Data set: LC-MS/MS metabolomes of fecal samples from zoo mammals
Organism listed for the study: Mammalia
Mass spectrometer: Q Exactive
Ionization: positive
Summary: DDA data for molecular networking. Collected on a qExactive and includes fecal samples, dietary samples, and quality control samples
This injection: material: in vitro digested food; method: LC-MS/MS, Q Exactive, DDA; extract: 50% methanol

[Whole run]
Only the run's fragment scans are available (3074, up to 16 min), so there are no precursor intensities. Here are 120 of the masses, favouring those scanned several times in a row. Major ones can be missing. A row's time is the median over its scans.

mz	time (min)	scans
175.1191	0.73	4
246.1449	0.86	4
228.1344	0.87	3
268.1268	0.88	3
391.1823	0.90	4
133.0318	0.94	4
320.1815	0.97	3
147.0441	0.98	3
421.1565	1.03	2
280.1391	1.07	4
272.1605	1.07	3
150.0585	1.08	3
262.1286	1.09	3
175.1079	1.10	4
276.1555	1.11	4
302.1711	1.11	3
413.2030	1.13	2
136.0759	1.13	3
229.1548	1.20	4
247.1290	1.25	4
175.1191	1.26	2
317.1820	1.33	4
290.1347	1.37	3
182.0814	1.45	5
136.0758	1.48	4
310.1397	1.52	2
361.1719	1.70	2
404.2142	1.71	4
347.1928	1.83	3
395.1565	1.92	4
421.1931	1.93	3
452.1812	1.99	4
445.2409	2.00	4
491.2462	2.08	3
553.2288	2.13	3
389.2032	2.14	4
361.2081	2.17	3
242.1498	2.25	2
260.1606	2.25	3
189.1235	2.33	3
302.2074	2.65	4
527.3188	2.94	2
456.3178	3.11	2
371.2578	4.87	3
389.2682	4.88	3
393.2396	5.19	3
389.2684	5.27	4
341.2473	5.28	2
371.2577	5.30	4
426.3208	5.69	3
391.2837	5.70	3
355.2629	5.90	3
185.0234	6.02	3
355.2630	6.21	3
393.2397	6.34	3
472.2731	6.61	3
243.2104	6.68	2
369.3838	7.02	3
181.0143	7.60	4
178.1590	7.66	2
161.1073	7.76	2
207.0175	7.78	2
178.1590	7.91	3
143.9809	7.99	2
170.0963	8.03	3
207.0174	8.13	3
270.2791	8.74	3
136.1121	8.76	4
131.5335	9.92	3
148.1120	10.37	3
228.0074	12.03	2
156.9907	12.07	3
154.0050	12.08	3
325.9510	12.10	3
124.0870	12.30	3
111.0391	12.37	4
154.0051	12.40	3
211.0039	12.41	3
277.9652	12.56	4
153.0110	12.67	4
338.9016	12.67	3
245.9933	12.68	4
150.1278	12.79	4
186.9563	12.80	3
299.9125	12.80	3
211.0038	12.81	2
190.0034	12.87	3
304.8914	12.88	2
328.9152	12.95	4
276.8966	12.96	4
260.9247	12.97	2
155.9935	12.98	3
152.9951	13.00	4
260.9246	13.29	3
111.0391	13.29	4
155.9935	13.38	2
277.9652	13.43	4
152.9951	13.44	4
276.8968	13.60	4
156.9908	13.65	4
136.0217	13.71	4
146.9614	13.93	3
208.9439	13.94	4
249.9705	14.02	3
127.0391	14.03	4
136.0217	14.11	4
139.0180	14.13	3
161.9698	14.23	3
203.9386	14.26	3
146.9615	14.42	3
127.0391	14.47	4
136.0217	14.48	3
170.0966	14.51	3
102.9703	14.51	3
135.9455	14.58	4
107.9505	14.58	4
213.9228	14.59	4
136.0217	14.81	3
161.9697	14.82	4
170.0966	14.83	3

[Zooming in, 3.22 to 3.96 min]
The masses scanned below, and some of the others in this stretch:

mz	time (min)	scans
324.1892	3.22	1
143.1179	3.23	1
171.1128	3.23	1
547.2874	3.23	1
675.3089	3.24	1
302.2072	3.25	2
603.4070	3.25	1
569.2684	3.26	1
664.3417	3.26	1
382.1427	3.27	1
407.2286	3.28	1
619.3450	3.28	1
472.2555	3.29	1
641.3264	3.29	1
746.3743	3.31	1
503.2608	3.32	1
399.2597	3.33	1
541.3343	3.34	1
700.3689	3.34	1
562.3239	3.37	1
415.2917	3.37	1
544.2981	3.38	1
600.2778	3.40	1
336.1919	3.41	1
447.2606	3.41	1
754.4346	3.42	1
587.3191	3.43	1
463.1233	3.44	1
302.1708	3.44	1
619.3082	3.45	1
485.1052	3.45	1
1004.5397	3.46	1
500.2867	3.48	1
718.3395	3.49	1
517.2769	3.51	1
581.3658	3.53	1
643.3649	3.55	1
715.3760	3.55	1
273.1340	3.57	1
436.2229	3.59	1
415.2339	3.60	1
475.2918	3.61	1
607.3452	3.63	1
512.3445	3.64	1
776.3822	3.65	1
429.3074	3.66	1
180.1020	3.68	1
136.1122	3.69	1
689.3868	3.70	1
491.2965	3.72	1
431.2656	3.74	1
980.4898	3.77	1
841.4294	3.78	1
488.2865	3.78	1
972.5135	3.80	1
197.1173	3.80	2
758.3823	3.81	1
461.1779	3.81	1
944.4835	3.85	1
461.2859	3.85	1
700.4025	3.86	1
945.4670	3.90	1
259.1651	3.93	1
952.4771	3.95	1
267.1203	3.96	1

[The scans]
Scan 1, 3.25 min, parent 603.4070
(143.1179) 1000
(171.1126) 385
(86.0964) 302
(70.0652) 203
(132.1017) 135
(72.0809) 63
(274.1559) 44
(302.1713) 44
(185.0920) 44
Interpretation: Ion formula C28H55N6O8+; adduct and structure open. Estimated probability 0.98.
Peak formulas, by exact mass:
- 70.0652 C4H8N+
- 72.0809 C4H10N+
- 86.0964 C5H12N+
- 132.1017 C6H14NO2+
- 143.1179 C7H15N2O+
- 171.1126 C8H15N2O2+
- 185.0920 C8H13N2O3+
- 274.1559 C15H20N3O2+
- 302.1713 C13H24N3O5+

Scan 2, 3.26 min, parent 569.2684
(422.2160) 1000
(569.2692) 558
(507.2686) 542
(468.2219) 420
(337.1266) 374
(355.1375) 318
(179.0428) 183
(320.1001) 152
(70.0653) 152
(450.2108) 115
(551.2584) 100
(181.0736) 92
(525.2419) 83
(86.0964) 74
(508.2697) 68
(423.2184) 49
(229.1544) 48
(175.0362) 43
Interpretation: C26H38N6NaO7+; most likely C26H38N6O7 as [M+Na]+. No structure assigned. Estimated probability 0.98.
Chance of each structure for C26H38N6O7 [M+Na]+:
- CCC(C)C(NC(=O)C(CCC(N)=O)NC(=O)C(N)Cc1c[nH]c2ccccc12)C(=O)NC(C(=O)O)C(C)O (in silico) 0.13
- CC(C)CC(NC(=O)C(CCC(N)=O)NC(=O)C(N)Cc1c[nH]c2ccccc12)C(=O)NC(C(=O)O)C(C)O (in silico) 0.05
- none of these 0.82
Peak formulas, by exact mass:
- 70.0653 C4H8N+
- 86.0964 C5H12N+
- 179.0428 C6H8N2NaO3+
- 181.0736 C10H10N2Na+
- 229.1544 C11H21N2O3+
- 355.1375 C16H20N4NaO4+
- 450.2108 C22H29N5NaO4+ loss of C4H9NO3
- 468.2219 C22H31N5NaO5+ loss of C4H7NO2
- 507.2686 C25H36N6NaO4+ loss of CH2O3
- 525.2419 C24H34N6NaO6+ loss of C2H4O
- 551.2584 C26H36N6NaO6+ loss of H2O
- 569.2692 C26H38N6NaO7+ (precursor)

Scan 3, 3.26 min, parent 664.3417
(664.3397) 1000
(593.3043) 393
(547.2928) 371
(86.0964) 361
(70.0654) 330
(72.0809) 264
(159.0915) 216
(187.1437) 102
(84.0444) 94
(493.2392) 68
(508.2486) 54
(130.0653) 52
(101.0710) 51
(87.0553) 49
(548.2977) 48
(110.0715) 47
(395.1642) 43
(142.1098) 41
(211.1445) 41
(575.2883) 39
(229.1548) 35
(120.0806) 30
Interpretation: C38H43FN7O3+ fits the precursor's mass; [M+H]+ of C38H42FN7O3. Structure not assigned.
Peak formulas, by exact mass:
- 70.0654 C4H8N+
- 72.0809 C4H10N+
- 84.0444 C4H6NO+
- 86.0964 C5H12N+
- 87.0553 C3H7N2O+
- 101.0710 C4H9N2O+
- 120.0806 C8H10N+
- 159.0915 C10H11N2+
- 187.1437 C9H19N2O2+
- 229.1548 C11H21N2O3+
- 395.1642 C27H23O3+
- 493.2392 C31H30FN4O+ loss of C7H13N3O2
- 508.2486 C31H32N4O3+•
- 547.2928 C34H37N5O2+•
- 664.3397 C38H43FN7O3+ (precursor)

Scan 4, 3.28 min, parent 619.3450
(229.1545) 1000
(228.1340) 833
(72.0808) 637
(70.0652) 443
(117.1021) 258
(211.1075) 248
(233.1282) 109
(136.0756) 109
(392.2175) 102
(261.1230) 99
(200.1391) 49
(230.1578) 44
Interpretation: Tentatively CCC(C)C(NC(=O)C(Cc1ccc(O)cc1)NC(=O)C(CCC(N)=O)NC(=O)C1CCCN1C(=O)C(N)C(C)C)C(=O)O or a related isomer (C30H46N6O8, [M+H]+). Estimated probability 0.52.
Peak formulas, by exact mass:
- 70.0652 C4H8N+
- 72.0808 C4H10N+
- 117.1021 C5H13N2O+
- 136.0756 C8H10NO+
- 200.1391 C9H18N3O2+
- 211.1075 C10H15N2O3+
- 228.1340 C10H18N3O3+
- 229.1545 C11H21N2O3+
- 233.1282 C13H17N2O2+
- 261.1230 C14H17N2O3+
- 392.2175 C20H30N3O5+

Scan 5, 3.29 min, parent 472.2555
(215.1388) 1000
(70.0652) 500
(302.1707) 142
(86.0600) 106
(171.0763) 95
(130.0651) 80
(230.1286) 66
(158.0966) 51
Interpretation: C24H34N5O5+; most likely C24H33N5O5 as [M+H]+. No structure assigned. Estimated probability 1.00.
Chance of each structure for C24H33N5O5 [M+H]+:
- CC(NC(=O)C(N)Cc1c[nH]c2ccccc12)C(=O)N1CCCC1C(=O)NC(C(=O)O)C(C)C (in silico) 0.15
- CC(N)C(=O)NC(Cc1c[nH]c2ccccc12)C(=O)N1CCCC1C(=O)NC(C(=O)O)C(C)C (in silico) 0.03
- none of these 0.82
Peak formulas, by exact mass:
- 70.0652 C4H8N+
- 86.0600 C4H8NO+
- 130.0651 C9H8N+
- 158.0966 C11H12N+
- 171.0763 C7H11N2O3+
- 215.1388 C10H19N2O3+
- 230.1286 C13H16N3O+
- 302.1707 C13H24N3O5+ loss of C11H10N2

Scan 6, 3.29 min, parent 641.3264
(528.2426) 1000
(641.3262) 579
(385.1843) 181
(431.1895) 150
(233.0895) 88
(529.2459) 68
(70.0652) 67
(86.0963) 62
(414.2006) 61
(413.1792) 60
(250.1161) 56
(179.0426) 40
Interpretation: Appears at about the same time as scan 4, and the two masses fit one molecule, C30H46N6O8, as [M+H]+ there and [M+Na]+ here. So this ion is probably C30H46N6NaO8+.
Peak formulas, by exact mass:
- 70.0652 C4H8N+
- 86.0963 C5H12N+
- 179.0426 C6H8N2NaO3+
- 233.0895 C10H14N2NaO3+
- 250.1161 C10H17N3NaO3+
- 414.2006 C20H29N3NaO5+
- 528.2426 C24H35N5NaO7+ loss of C6H11NO
- 641.3262 C30H46N6NaO8+ (precursor)

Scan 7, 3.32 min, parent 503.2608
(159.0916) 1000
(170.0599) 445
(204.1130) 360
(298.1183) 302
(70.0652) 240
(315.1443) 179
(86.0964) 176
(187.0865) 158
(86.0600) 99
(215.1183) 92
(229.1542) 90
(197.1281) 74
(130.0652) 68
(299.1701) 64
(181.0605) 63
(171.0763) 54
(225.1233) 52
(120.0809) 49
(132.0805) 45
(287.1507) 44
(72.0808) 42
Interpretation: C24H35N6O6+; most likely C24H34N6O6 as [M+H]+. No structure assigned. Estimated probability 0.91.
Chance of each structure for C24H34N6O6 [M+H]+:
- CC(C)CC(NC(=O)C(CCC(N)=O)NC(=O)C(N)Cc1c[nH]c2ccccc12)C(=O)NCC(=O)O (in silico) 0.06
- CCC(C)C(NC(=O)C(CCC(N)=O)NC(=O)C(N)Cc1c[nH]c2ccccc12)C(=O)NCC(=O)O (in silico) 0.04
- none of these 0.90
Peak formulas, by exact mass:
- 70.0652 C4H8N+
- 72.0808 C4H10N+
- 86.0600 C4H8NO+
- 86.0964 C5H12N+
- 120.0809 C8H10N+
- 130.0652 C9H8N+
- 132.0805 C9H10N+
- 159.0916 C10H11N2+
- 170.0599 C11H8NO+
- 171.0763 C7H11N2O3+
- 181.0605 C8H9N2O3+
- 187.0865 C11H11N2O+
- 197.1281 C10H17N2O2+
- 204.1130 C11H14N3O+
- 215.1183 C13H15N2O+
- 225.1233 C11H17N2O3+
- 229.1542 C11H21N2O3+
- 287.1507 C15H19N4O2+
- 298.1183 C16H16N3O3+
- 315.1443 C16H19N4O3+ loss of C8H16N2O3

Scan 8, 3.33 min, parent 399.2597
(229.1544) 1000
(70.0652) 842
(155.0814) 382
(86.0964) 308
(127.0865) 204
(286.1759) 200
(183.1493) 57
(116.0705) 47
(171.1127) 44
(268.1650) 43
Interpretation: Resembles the [M+H]+ spectrum of diprotin A (CCC(C)C(N)C(=O)N1CCCC1C(=O)NC(C(=O)O)C(C)CC, m/z 342.2387); the precursor differs by +C2H3NO. That gives C19H34N4O5 ([M+H]+). The link is tentative.
Peak formulas, by exact mass:
- 70.0652 C4H8N+
- 86.0964 C5H12N+
- 116.0705 C5H10NO2+
- 127.0865 C6H11N2O+
- 155.0814 C7H11N2O2+
- 183.1493 C10H19N2O+
- 229.1544 C11H21N2O3+ loss of C8H14N2O2
- 268.1650 C13H22N3O3+ loss of C6H13NO2
- 286.1759 C13H24N3O4+ loss of C6H11NO

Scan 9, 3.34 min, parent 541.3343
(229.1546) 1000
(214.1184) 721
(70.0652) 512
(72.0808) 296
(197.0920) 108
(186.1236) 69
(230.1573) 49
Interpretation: C25H45N6O7+; most likely C25H44N6O7 as [M+H]+. No structure assigned. Estimated probability 0.99.
Peak formulas, by exact mass:
- 70.0652 C4H8N+
- 72.0808 C4H10N+
- 186.1236 C8H16N3O2+
- 197.0920 C9H13N2O3+
- 214.1184 C9H16N3O3+
- 229.1546 C11H21N2O3+

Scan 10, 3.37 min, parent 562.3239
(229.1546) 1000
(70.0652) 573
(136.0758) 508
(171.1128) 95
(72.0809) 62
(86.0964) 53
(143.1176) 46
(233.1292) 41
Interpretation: C28H44N5O7+; most likely C28H43N5O7 as [M+H]+. No structure assigned. Estimated probability 0.99.
Peak formulas, by exact mass:
- 70.0652 C4H8N+
- 72.0809 C4H10N+
- 86.0964 C5H12N+
- 136.0758 C8H10NO+
- 143.1176 C7H15N2O+
- 171.1128 C8H15N2O2+
- 229.1546 C11H21N2O3+
- 233.1292 C13H17N2O2+

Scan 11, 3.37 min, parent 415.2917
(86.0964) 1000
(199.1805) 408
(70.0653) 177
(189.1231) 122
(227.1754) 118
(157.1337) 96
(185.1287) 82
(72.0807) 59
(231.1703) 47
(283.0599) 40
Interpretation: C20H39N4O5+; most likely C20H38N4O5 as [M+H]+. No structure assigned. Estimated probability 0.93.
Peak formulas, by exact mass:
- 70.0653 C4H8N+
- 72.0807 C4H10N+
- 86.0964 C5H12N+
- 157.1337 C8H17N2O+
- 185.1287 C9H17N2O2+
- 189.1231 C8H17N2O3+
- 199.1805 C11H23N2O+
- 227.1754 C12H23N2O2+ loss of C8H16N2O3
- 231.1703 C11H23N2O3+ loss of C9H16N2O2

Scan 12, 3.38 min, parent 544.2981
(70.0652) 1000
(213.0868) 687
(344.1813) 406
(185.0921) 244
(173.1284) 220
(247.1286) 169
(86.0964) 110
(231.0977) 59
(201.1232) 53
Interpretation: C24H42N5O9+; most likely C24H41N5O9 as [M+H]+. No structure assigned. Estimated probability 1.00.
Peak formulas, by exact mass:
- 70.0652 C4H8N+
- 86.0964 C5H12N+
- 173.1284 C8H17N2O2+
- 185.0921 C8H13N2O3+
- 201.1232 C9H17N2O3+
- 213.0868 C9H13N2O4+
- 231.0977 C9H15N2O5+
- 247.1286 C10H19N2O5+
- 344.1813 C15H26N3O6+

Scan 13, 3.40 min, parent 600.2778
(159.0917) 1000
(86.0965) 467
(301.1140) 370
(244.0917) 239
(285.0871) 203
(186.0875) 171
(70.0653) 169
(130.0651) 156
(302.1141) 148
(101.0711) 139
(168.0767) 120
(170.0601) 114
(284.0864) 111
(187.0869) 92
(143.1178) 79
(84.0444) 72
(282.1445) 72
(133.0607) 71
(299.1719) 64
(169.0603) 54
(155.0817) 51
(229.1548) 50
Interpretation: Comes out with scan 10, and together they fit one molecule, C28H43N5O7, as [M+H]+ there and [M+K]+ here. Going by this scan only: C28H38N7O8+; most likely C28H37N7O8 as [M+H]+. No structure assigned. Estimated probability 0.99.
Peak formulas, by exact mass:
- 70.0653 C4H8N+
- 84.0444 C4H6NO+
- 86.0965 C5H12N+
- 101.0711 C4H9N2O+
- 130.0651 C9H8N+
- 133.0607 C4H9N2O3+
- 143.1178 C7H15N2O+
- 155.0817 C7H11N2O2+
- 159.0917 C10H11N2+
- 168.0767 C7H10N3O2+
- 169.0603 C7H9N2O3+
- 170.0601 C11H8NO+
- 186.0875 C7H12N3O3+
- 187.0869 C11H11N2O+
- 229.1548 C11H21N2O3+
- 244.0917 C7H12N6O4+•
- 282.1445 C13H20N3O4+
- 284.0864 C9H12N6O5+•
- 285.0871 C15H13N2O4+
- 299.1719 C13H23N4O4+
- 301.1140 C11H17N4O6+

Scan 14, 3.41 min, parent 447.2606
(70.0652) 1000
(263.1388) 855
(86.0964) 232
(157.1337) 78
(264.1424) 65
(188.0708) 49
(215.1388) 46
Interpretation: C23H35N4O5+; most likely C23H34N4O5 as [M+H]+. No structure assigned. Estimated probability 0.99. Class: Polypeptides.
Peak formulas, by exact mass:
- 70.0652 C4H8N+
- 86.0964 C5H12N+
- 157.1337 C8H17N2O+
- 188.0708 C11H10NO2+
- 215.1388 C10H19N2O3+
- 263.1388 C14H19N2O3+ loss of C9H16N2O2

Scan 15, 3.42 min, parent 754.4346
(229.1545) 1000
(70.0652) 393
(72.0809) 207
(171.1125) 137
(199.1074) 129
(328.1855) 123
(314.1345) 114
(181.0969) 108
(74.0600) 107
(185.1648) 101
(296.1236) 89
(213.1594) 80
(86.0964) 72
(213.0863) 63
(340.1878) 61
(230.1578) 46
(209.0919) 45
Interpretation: C35H60N7O11+; most likely C35H59N7O11 as [M+H]+. No structure assigned. Estimated probability 0.97.
Peak formulas, by exact mass:
- 70.0652 C4H8N+
- 72.0809 C4H10N+
- 74.0600 C3H8NO+
- 86.0964 C5H12N+
- 171.1125 C8H15N2O2+
- 181.0969 C9H13N2O2+
- 185.1648 C10H21N2O+
- 199.1074 C9H15N2O3+
- 209.0919 C10H13N2O3+
- 213.0863 C9H13N2O4+
- 213.1594 C11H21N2O2+
- 229.1545 C11H21N2O3+
- 296.1236 C13H18N3O5+
- 314.1345 C13H20N3O6+

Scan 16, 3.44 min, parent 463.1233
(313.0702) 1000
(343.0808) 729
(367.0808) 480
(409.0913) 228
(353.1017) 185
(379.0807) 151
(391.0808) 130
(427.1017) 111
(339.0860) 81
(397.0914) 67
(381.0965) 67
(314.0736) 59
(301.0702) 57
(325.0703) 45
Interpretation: Ion formula C22H23O11+; adduct and structure open. Estimated probability 1.00.
Peak formulas, by exact mass:
- 301.0702 C16H13O6+ loss of C6H10O5
- 313.0702 C17H13O6+ loss of C5H10O5
- 325.0703 C18H13O6+ loss of C4H10O5
- 339.0860 C19H15O6+ loss of C3H8O5
- 343.0808 C18H15O7+ loss of C4H8O4
- 353.1017 C20H17O6+ loss of C2H6O5
- 367.0808 C20H15O7+
- 379.0807 C21H15O7+
- 381.0965 C21H17O7+
- 391.0808 C22H15O7+
- 397.0914 C21H17O8+
- 409.0913 C22H17O8+ loss of 3 H2O
- 427.1017 C22H19O9+ loss of 2 H2O

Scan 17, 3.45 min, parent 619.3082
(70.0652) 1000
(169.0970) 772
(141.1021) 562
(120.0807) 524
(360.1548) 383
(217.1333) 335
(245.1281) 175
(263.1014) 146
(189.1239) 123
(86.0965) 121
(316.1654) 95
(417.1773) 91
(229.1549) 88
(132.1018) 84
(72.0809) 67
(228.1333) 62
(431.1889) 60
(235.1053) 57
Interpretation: C29H43N6O9+; most likely C29H42N6O9 as [M+H]+. No structure assigned. Estimated probability 0.98.
Peak formulas, by exact mass:
- 70.0652 C4H8N+
- 72.0809 C4H10N+
- 86.0965 C5H12N+
- 120.0807 C8H10N+
- 132.1018 C6H14NO2+
- 141.1021 C7H13N2O+
- 169.0970 C8H13N2O2+
- 189.1239 C8H17N2O3+
- 217.1333 C13H17N2O+
- 229.1549 C11H21N2O3+
- 245.1281 C14H17N2O2+
- 263.1014 C11H13N5O3+•
- 316.1654 C17H22N3O3+
- 360.1548 C18H22N3O5+
- 417.1773 C20H25N4O6+
- 431.1889 C16H27N6O8+ loss of C13H16O

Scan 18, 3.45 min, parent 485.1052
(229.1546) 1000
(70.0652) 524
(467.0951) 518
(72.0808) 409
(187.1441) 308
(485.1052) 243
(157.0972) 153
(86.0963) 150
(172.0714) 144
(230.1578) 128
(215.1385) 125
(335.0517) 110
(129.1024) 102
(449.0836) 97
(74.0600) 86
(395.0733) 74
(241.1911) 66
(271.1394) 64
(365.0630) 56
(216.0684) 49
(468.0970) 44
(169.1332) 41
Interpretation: Losses from the precursor: H2O to 467.0951. Low-mass fragments fit 172.0714 C6H10N3O3+, 157.0972 C7H13N2O2+, 129.1024 C6H13N2O+, 86.0963 C5H12N+, 74.0600 C3H8NO+, 72.0808 C4H10N+, 70.0652 C4H8N+. Tentative formulas, best first: C20H25N2O8S2+, score 0.15.

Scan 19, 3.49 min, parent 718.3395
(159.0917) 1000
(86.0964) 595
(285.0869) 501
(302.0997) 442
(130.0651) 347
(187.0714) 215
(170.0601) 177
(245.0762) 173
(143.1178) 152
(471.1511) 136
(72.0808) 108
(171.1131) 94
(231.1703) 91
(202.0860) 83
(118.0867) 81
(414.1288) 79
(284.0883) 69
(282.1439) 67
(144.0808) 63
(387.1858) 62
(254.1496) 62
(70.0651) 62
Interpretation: C33H48N7O11+; most likely C33H47N7O11 as [M+H]+. No structure assigned. Estimated probability 0.94.
Chance of each structure for C33H47N7O11 [M+H]+:
- CC(C)CC(NC(=O)CNC(=O)C(CCC(=O)O)NC(=O)C(CC(=O)O)NC(=O)C(N)Cc1c[nH]c2ccccc12)C(=O)NC(C(=O)O)C(C)C (in silico) 0.12
- none of these 0.88
Peak formulas, by exact mass:
- 70.0651 C4H8N+
- 72.0808 C4H10N+
- 86.0964 C5H12N+
- 118.0867 C5H12NO2+
- 130.0651 C9H8N+
- 143.1178 C7H15N2O+
- 144.0808 C10H10N+
- 159.0917 C10H11N2+
- 170.0601 C11H8NO+
- 171.1131 C8H15N2O2+
- 187.0714 C7H11N2O4+
- 202.0860 C12H12NO2+
- 231.1703 C11H23N2O3+
- 245.0762 C9H13N2O6+
- 254.1496 C12H20N3O3+
- 282.1439 C13H20N3O4+
- 285.0869 C15H13N2O4+
- 302.0997 C12H12N7O3+
- 414.1288 C20H20N3O7+
- 471.1511 C22H23N4O8+

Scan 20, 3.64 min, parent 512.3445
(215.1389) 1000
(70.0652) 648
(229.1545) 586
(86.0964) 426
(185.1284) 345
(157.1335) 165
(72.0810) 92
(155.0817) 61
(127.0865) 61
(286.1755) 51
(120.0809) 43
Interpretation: Best ion formula, uncertain: C25H46N5O6+. Estimated probability 0.59.
Peak formulas, by exact mass:
- 70.0652 C4H8N+
- 72.0810 C4H10N+
- 86.0964 C5H12N+
- 120.0809 C8H10N+
- 127.0865 C6H11N2O+
- 155.0817 C7H11N2O2+
- 157.1335 C8H17N2O+
- 185.1284 C9H17N2O2+
- 215.1389 C10H19N2O3+
- 229.1545 C11H21N2O3+
- 286.1755 C13H24N3O4+

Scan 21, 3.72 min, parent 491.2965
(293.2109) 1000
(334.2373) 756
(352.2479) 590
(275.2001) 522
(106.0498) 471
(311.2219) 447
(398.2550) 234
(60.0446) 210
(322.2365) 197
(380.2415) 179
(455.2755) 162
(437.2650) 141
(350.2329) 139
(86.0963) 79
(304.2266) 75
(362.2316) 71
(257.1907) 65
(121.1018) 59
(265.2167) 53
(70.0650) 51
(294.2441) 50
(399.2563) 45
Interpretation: Losses from the precursor: 2 H2O to 455.2755, 3 H2O to 437.2650. Low-mass fragments fit 121.1018 C9H13+, 106.0498 C3H8NO3+, 86.0963 C5H12N+, 70.0650 C4H8N+, 60.0446 C2H6NO+. Tentative formulas, best first: C23H43N2O9+, score 0.44.

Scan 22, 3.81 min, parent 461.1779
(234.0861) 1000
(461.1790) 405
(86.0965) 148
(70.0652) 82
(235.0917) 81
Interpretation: Low-mass fragments fit 86.0965 C5H12N+, 70.0652 C4H8N+.

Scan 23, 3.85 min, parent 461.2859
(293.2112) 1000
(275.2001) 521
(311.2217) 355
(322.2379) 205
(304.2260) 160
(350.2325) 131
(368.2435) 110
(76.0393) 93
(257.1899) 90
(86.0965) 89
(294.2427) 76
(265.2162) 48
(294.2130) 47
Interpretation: Low-mass fragments fit 86.0965 C5H12N+, 76.0393 C2H6NO2+.

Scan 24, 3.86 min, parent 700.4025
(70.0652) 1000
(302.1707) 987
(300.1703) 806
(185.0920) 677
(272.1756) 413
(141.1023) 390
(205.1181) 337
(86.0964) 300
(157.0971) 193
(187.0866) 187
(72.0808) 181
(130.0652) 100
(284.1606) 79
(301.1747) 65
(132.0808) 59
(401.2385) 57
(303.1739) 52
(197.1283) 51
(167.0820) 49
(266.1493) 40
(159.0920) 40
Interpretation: C35H54N7O8+; most likely C35H53N7O8 as [M+H]+. No structure assigned. Estimated probability 0.99.
Peak formulas, by exact mass:
- 70.0652 C4H8N+
- 72.0808 C4H10N+
- 86.0964 C5H12N+
- 130.0652 C9H8N+
- 132.0808 C9H10N+
- 141.1023 C7H13N2O+
- 157.0971 C7H13N2O2+
- 159.0920 C10H11N2+
- 167.0820 C8H11N2O2+
- 185.0920 C8H13N2O3+
- 187.0866 C11H11N2O+
- 197.1283 C10H17N2O2+
- 205.1181 C8H17N2O4+
- 266.1493 C13H20N3O3+
- 272.1756 C16H22N3O+
- 284.1606 C13H22N3O4+
- 300.1703 C17H22N3O2+
- 302.1707 C13H24N3O5+
- 401.2385 C18H33N4O6+

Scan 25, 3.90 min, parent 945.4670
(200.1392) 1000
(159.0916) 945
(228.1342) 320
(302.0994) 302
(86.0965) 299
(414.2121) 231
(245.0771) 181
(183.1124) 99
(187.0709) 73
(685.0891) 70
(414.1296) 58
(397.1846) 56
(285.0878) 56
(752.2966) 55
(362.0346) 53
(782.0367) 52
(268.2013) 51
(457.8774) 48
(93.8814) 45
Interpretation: Best ion formula, uncertain: C46H66N8NaO12+. Another ion of the same compound would help confirm this. Estimated probability 0.50.
Peak formulas, by exact mass:
- 86.0965 C5H12N+
- 159.0916 C10H11N2+
- 183.1124 C9H15N2O2+
- 200.1392 C9H18N3O2+
- 228.1342 C10H18N3O3+
- 245.0771 C9H13N2O6+
- 268.2013 C14H26N3O2+

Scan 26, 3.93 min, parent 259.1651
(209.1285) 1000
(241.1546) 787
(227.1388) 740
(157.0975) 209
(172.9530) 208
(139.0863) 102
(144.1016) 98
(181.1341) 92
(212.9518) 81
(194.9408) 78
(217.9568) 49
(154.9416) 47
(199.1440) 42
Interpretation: C12H23N2O4+; most likely C12H22N2O4 as [M+H]+. No structure assigned. Estimated probability 0.85.
Peak formulas, by exact mass:
- 139.0863 C7H11N2O+ loss of C5H12O3
- 144.1016 C7H14NO2+ loss of C5H9NO2
- 157.0975 C7H13N2O2+ loss of C5H10O2
- 181.1341 C10H17N2O+ loss of C2H6O3
- 199.1440 C10H19N2O2+ loss of C2H4O2
- 209.1285 C11H17N2O2+
- 227.1388 C11H19N2O3+ loss of CH4O
- 241.1546 C12H21N2O3+ loss of H2O

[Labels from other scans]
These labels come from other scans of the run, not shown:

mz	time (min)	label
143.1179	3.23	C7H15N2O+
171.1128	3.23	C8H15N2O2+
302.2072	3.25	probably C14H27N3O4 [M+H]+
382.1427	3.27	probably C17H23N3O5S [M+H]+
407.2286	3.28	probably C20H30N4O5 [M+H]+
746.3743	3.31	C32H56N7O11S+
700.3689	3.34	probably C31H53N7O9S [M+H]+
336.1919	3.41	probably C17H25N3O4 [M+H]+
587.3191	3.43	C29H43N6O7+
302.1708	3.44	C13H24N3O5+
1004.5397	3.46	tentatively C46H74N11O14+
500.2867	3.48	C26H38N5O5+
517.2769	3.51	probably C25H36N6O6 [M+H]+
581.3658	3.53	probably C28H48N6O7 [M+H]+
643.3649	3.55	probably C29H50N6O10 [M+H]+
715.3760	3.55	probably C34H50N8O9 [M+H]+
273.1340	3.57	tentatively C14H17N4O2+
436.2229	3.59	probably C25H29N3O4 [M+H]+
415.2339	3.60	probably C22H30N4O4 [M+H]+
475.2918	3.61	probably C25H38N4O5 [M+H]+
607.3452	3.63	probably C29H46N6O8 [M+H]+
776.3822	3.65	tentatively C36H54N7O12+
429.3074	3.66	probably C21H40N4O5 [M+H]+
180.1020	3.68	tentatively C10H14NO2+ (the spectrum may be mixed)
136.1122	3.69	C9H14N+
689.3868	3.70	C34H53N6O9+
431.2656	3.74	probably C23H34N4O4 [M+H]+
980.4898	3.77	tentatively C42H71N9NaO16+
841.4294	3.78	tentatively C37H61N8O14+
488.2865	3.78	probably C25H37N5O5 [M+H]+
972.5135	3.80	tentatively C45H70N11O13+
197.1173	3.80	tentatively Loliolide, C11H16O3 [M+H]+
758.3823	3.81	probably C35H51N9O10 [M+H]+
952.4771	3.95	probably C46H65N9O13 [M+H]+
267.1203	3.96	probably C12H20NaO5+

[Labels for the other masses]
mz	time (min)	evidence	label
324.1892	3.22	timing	probably [M+Na]+ of the molecule that gives 302.2072 (C14H27N3O4)
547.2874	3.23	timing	probably [M+H]+ of the molecule that gives 569.2684 (C26H38N6O7)
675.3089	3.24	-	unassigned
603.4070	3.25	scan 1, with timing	probably [2M+H]+ of the molecule that gives 302.2072 (C14H27N3O4)
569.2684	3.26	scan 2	probably C26H38N6O7 [M+Na]+
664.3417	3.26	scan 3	probably C38H42FN7O3 [M+H]+
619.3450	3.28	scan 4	tentatively CCC(C)C(NC(=O)C(Cc1ccc(O)cc1)NC(=O)C(CCC(N)=O)NC(=O)C1CCCN1C(=O)C(N)C(C)C)C(=O)O or an isomer, C30H46N6O8 [M+H]+
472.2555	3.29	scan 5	probably C24H33N5O5 [M+H]+
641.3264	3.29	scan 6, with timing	probably [M+Na]+ of the molecule that gives 619.3450 (C30H46N6O8)
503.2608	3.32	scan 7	probably C24H34N6O6 [M+H]+
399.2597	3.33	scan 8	probably C19H34N4O5 [M+H]+
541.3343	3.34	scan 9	probably C25H44N6O7 [M+H]+
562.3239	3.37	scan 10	probably C28H43N5O7 [M+H]+
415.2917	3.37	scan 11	probably C20H38N4O5 [M+H]+
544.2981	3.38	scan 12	probably C24H41N5O9 [M+H]+
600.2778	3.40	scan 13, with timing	probably C28H37N7O8 [M+H]+, though it may just be [M+K]+ of the molecule that gives 562.3239 (C28H43N5O7)
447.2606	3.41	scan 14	probably C23H34N4O5 [M+H]+
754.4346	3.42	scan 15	probably C35H59N7O11 [M+H]+
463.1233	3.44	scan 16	C22H23O11+
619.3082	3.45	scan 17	probably C29H42N6O9 [M+H]+
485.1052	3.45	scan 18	unassigned
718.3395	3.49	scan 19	probably C33H47N7O11 [M+H]+
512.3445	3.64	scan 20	tentatively C25H46N5O6+
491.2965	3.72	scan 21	unassigned
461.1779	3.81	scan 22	unassigned
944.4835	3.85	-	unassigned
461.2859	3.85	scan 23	unassigned
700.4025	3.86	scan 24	probably C35H53N7O8 [M+H]+
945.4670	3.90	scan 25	tentatively C46H66N8NaO12+
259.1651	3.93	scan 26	probably C12H22N2O4 [M+H]+

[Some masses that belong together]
- At 3.25 min, 3 masses probably come from one molecule, C14H27N3O4: 302.2072 [M+H]+, 324.1892 [M+Na]+ and 603.4070 [2M+H]+.
- At 3.26 min, 2 masses probably come from one molecule, C26H38N6O7: 569.2684 [M+Na]+ and 547.2874 [M+H]+.
- At 3.28 min, 2 masses probably come from one molecule, tentatively CCC(C)C(NC(=O)C(Cc1ccc(O)cc1)NC(=O)C(CCC(N)=O)NC(=O)C1CCCN1C(=O)C(N)C(C)C)C(=O)O or an isomer (C30H46N6O8): 619.3450 [M+H]+ and 641.3264 [M+Na]+.